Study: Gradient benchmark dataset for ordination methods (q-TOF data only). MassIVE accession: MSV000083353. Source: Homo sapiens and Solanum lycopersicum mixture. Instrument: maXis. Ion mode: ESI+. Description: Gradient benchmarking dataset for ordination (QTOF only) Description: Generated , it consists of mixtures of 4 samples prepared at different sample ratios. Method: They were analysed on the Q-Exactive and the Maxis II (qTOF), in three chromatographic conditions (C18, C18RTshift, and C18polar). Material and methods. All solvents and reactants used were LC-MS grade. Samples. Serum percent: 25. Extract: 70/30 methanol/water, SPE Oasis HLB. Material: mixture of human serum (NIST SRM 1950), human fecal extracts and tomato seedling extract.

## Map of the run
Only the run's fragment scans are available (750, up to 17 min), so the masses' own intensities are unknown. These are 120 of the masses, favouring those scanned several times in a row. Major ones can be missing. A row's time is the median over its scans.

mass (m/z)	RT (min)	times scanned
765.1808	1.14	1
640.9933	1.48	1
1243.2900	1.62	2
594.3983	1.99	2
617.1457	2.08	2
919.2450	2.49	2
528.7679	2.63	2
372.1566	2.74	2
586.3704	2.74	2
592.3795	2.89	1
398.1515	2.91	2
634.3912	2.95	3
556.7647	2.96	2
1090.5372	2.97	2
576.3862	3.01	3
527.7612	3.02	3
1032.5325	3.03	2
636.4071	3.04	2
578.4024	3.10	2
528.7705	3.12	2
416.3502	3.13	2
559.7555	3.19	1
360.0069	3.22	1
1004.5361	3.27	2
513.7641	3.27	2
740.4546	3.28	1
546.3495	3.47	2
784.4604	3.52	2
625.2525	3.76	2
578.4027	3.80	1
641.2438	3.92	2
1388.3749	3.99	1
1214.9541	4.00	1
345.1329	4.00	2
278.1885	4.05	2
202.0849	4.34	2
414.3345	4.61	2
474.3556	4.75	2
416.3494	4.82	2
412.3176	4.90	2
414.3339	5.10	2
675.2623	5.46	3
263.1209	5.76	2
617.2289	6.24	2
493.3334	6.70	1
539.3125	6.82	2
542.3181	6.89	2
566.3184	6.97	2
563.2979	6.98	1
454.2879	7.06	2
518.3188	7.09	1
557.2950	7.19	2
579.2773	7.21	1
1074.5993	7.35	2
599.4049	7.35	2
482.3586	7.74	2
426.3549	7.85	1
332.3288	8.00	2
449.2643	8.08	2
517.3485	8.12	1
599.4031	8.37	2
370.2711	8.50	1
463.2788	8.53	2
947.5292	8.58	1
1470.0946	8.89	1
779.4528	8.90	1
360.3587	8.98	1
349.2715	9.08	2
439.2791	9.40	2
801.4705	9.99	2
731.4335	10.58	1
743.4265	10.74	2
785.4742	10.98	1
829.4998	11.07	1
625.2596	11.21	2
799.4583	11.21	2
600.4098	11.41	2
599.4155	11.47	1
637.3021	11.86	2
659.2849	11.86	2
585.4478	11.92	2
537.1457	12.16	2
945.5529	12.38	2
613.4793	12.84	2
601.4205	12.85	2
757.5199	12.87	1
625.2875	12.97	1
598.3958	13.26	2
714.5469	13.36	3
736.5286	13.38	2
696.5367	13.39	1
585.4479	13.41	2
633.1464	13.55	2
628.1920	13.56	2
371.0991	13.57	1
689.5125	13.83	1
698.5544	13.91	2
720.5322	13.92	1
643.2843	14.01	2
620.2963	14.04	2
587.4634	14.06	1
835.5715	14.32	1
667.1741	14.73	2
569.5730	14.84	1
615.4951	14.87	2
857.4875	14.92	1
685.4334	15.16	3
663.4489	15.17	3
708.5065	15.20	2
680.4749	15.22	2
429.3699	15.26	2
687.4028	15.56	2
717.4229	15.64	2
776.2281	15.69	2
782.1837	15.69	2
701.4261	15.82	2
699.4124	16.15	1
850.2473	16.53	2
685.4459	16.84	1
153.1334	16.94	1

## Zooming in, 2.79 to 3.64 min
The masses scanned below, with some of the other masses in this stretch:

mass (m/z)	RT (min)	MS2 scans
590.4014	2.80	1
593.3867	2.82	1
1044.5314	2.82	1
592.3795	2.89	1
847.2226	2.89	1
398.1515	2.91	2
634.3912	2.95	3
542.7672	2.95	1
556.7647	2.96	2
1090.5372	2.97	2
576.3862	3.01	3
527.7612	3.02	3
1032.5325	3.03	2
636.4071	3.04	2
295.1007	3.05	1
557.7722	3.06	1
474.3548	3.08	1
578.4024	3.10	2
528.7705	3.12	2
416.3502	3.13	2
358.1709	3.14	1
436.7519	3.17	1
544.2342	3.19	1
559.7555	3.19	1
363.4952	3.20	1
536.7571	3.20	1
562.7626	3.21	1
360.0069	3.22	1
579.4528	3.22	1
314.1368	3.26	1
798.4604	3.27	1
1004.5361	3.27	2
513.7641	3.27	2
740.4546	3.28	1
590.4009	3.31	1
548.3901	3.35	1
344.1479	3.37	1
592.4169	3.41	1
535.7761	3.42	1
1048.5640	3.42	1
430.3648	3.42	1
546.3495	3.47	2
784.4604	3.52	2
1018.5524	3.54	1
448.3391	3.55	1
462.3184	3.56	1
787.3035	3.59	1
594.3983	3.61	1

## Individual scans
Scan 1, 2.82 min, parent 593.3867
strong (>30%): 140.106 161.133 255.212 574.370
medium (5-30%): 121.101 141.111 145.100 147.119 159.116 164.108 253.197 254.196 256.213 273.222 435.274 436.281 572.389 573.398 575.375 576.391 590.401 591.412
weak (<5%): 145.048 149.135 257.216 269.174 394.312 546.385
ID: Low-mass fragments fit 145.100 C11H13+, 121.101 C9H13+.

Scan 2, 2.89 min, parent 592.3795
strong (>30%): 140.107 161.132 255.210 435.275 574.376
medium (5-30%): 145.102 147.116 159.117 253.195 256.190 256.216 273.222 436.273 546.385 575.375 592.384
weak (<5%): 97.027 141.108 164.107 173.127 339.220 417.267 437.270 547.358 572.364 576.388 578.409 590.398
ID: Likely formula C33H53NO8 ([M+H]+, ion C33H54NO8+). Class: Steroids and steroid derivatives.
Annotated peaks: 140.107 C8H14NO+; 147.116 C11H15+; 159.117 C12H15+; 161.132 C12H17+; 253.195 C19H25+; 255.210 C19H27+; 256.190 C14H26NO3+; 273.222 C19H29O+; 435.275 C25H39O6+; 574.376 C33H52NO7+ (loss of H2O); 592.384 precursor
Possible structures for C33H53NO8 [M+H]+ (probability): CC1CNC2(OC3CC4C5CCC6CC(OC7OC(CO)C(O)C(O)C7O)CCC6(C)C5CCC4(C)C3C2C)C(=O)C1 (in silico) (11%); CC1CN=C(C(C)C2CCC3C4CC(O)C5CC(OC6OC(CO)C(O)C(O)C6O)CCC5(C)C4CCC23C)CC1=O (in silico) (4%); not listed (85%)

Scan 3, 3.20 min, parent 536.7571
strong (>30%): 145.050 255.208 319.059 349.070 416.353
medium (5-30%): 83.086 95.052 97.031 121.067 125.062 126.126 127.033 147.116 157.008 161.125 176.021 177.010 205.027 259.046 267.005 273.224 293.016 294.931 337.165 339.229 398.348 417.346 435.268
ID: Low-mass fragments fit 147.116 C11H15+.

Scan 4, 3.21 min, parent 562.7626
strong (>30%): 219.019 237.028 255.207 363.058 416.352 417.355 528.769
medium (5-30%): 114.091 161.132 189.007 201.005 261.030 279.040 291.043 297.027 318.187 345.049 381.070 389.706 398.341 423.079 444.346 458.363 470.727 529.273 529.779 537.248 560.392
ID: Low-mass fragments fit 161.132 C12H17+.

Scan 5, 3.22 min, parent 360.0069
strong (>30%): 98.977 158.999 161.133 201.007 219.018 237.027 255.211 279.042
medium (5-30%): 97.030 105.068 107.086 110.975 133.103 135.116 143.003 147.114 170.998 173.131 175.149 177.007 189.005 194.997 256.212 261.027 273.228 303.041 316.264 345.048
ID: Likely metal adduct ion.

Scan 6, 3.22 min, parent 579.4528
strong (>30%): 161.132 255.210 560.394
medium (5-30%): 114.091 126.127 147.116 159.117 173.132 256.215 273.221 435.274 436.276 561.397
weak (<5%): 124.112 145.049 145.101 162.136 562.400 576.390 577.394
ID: Low-mass fragments fit 173.132 C13H17+, 161.132 C12H17+, 159.117 C12H15+, 147.116 C11H15+, 126.127 C8H16N+.

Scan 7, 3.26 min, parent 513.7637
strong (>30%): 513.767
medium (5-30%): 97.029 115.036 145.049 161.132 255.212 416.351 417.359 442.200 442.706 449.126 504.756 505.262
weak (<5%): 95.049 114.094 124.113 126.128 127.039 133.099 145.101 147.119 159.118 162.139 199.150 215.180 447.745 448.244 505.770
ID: Low-mass fragments fit 161.132 C12H17+, 145.101 C11H13+, 127.039 C6H7O3+, 126.128 C8H16N+, 124.113 C8H14N+, 97.029 C5H5O2+.

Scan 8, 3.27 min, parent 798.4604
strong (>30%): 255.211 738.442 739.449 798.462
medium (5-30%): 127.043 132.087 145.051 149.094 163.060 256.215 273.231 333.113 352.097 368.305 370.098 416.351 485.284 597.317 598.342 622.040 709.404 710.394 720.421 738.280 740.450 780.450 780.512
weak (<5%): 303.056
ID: Losses from the precursor: H2O to 780.450, C2H4O2 to 738.442.

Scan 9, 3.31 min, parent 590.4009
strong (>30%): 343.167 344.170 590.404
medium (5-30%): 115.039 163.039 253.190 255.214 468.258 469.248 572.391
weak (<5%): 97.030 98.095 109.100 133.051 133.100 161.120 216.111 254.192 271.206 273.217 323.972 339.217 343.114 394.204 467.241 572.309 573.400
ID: Ion formula probably C34H56NO7+. A better scan would help confirm this.

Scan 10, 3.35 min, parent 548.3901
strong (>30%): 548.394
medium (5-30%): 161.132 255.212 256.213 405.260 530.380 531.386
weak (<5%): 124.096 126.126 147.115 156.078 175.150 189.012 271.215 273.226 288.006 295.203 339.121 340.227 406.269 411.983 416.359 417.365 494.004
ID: Ion formula probably C32H54NO6+. A better scan would help confirm this.

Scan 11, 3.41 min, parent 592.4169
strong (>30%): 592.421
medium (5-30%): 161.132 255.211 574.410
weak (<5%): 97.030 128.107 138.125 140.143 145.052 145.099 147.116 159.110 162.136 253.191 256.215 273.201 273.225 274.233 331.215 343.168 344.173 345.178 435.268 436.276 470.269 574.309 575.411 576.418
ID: Likely formula C34H57NO7 ([M+H]+, ion C34H58NO7+). Class: Steroids and steroid derivatives.
Annotated peaks: 128.107 C7H14NO+; 140.143 C9H18N+; 147.116 C11H15+; 161.132 C12H17+; 255.211 C19H27+; 574.410 C34H56NO6+ (loss of H2O); 592.421 precursor
Possible structures for C34H57NO7 [M+H]+ (probability): CC1CCC2(OC3CC4C5CCC6CC(OC7OC(CO)C(O)C(O)C7O)CCC6(C)C5CCC4(C)C3C2C)N(C)C1 (in silico) (18%); not listed (82%)

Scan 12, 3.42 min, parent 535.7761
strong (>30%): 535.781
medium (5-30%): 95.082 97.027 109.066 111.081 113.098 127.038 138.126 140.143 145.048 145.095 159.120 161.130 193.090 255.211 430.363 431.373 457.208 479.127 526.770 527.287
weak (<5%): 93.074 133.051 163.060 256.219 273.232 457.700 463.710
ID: Low-mass fragments fit 140.143 C9H18N+.

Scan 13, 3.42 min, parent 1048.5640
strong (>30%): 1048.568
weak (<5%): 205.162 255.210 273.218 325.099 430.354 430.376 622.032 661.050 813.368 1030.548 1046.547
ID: Ion formula probably C51H86NO21+. A better scan would help confirm this.

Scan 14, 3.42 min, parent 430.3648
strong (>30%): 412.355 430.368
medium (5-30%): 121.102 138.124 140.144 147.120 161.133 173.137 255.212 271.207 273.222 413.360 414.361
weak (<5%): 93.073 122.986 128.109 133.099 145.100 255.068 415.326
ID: Ion formula probably C28H48NO2+. A better scan would help confirm this.

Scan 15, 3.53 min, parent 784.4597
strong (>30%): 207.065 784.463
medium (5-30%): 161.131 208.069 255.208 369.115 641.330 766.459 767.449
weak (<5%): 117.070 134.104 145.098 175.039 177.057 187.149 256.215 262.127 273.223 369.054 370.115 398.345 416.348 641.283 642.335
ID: Ion formula C44H66NO11+; adduct and structure open.
Annotated peaks: 161.131 C12H17+; 175.039 C10H7O3+; 207.065 C11H11O4+; 369.115 C17H21O9+; 641.330 C36H49O10+; 784.463 precursor

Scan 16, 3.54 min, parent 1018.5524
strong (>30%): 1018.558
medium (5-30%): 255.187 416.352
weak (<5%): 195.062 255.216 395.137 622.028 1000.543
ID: Ion formula probably C50H84NO20+.

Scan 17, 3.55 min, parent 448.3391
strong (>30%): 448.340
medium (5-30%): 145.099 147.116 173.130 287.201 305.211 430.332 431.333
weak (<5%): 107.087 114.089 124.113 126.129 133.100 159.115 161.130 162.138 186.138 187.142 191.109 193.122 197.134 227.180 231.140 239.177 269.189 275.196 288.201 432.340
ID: Ion formula C27H46NO4+; adduct and structure open. A better scan would help confirm this.

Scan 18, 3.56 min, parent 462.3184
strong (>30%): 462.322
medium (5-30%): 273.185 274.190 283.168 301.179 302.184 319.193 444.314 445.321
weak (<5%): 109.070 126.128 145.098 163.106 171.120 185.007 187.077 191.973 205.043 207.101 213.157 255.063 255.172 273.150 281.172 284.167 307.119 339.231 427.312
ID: Ion formula probably C27H44NO5+. A better scan would help confirm this.

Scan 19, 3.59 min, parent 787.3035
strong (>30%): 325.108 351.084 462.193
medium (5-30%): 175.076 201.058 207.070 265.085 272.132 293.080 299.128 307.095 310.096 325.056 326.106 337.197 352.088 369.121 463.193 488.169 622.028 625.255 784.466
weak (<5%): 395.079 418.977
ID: Likely formula C42H46N2O13 ([M+H]+, ion C42H47N2O13+). Class: 2-arylbenzofuran flavonoids.
Annotated peaks: 175.076 C11H11O2+; 265.085 C17H13O3+; 272.132 C9H22NO8+; 293.080 C18H13O4+; 299.128 C18H19O4+; 307.095 C19H15O4+; 325.056 C14H13O9+; 326.106 C11H20NO10+; 337.197 C14H29N2O7+; 351.084 C20H15O6+; 369.121 C23H17N2O3+; 488.169 C28H26NO7+

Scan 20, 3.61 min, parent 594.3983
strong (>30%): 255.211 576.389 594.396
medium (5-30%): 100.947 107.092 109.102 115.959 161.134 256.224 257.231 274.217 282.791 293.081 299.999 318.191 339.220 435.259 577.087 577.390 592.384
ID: Ion formula probably C33H56NO8+. A better scan would help confirm this.
Annotated peaks: 109.102 C8H13+; 255.211 C19H27+; 274.217 C18H28NO+; 293.081 C18H13O4+; 318.191 C15H28NO6+; 435.259 C24H37NO6+•; 576.389 C33H54NO7+ (loss of H2O); 594.396 precursor

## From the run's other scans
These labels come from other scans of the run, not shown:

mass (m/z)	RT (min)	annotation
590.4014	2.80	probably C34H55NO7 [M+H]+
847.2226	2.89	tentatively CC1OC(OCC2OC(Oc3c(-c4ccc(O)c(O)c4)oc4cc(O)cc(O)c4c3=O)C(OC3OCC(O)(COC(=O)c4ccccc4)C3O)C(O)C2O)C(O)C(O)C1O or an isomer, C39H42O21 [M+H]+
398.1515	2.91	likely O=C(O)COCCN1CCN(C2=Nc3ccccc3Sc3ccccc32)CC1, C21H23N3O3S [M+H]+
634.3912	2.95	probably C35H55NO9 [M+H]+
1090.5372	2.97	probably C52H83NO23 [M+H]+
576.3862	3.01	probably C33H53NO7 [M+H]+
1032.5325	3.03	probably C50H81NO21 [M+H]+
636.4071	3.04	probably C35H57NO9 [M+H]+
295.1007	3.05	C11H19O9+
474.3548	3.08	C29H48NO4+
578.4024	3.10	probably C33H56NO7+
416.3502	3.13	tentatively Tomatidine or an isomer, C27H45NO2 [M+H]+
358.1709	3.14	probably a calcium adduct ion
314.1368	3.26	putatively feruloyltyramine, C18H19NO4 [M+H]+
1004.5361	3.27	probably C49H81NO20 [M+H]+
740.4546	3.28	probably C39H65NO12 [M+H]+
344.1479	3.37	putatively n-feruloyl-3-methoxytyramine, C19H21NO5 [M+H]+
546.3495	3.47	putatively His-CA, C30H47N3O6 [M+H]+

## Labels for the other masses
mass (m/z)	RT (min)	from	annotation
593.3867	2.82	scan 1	no label
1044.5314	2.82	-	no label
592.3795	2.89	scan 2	probably C33H53NO8 [M+H]+
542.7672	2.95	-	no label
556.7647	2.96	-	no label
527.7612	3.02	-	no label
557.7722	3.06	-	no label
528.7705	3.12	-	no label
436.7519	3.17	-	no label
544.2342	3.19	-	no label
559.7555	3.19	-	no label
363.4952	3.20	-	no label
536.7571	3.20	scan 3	no label
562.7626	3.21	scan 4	no label
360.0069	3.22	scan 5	probably a metal adduct ion
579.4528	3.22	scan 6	no label
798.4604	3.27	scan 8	no label
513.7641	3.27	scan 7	no label
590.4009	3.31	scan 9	tentatively C34H56NO7+
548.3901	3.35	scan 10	tentatively C32H54NO6+
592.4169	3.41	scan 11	probably C34H57NO7 [M+H]+
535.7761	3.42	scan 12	no label
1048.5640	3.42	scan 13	tentatively C51H86NO21+
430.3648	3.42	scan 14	tentatively C28H48NO2+
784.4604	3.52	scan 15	C44H66NO11+
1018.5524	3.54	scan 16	tentatively C50H84NO20+
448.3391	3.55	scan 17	probably C27H46NO4+
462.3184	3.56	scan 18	tentatively C27H44NO5+
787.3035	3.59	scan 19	probably C42H46N2O13 [M+H]+
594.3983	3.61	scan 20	tentatively C33H56NO8+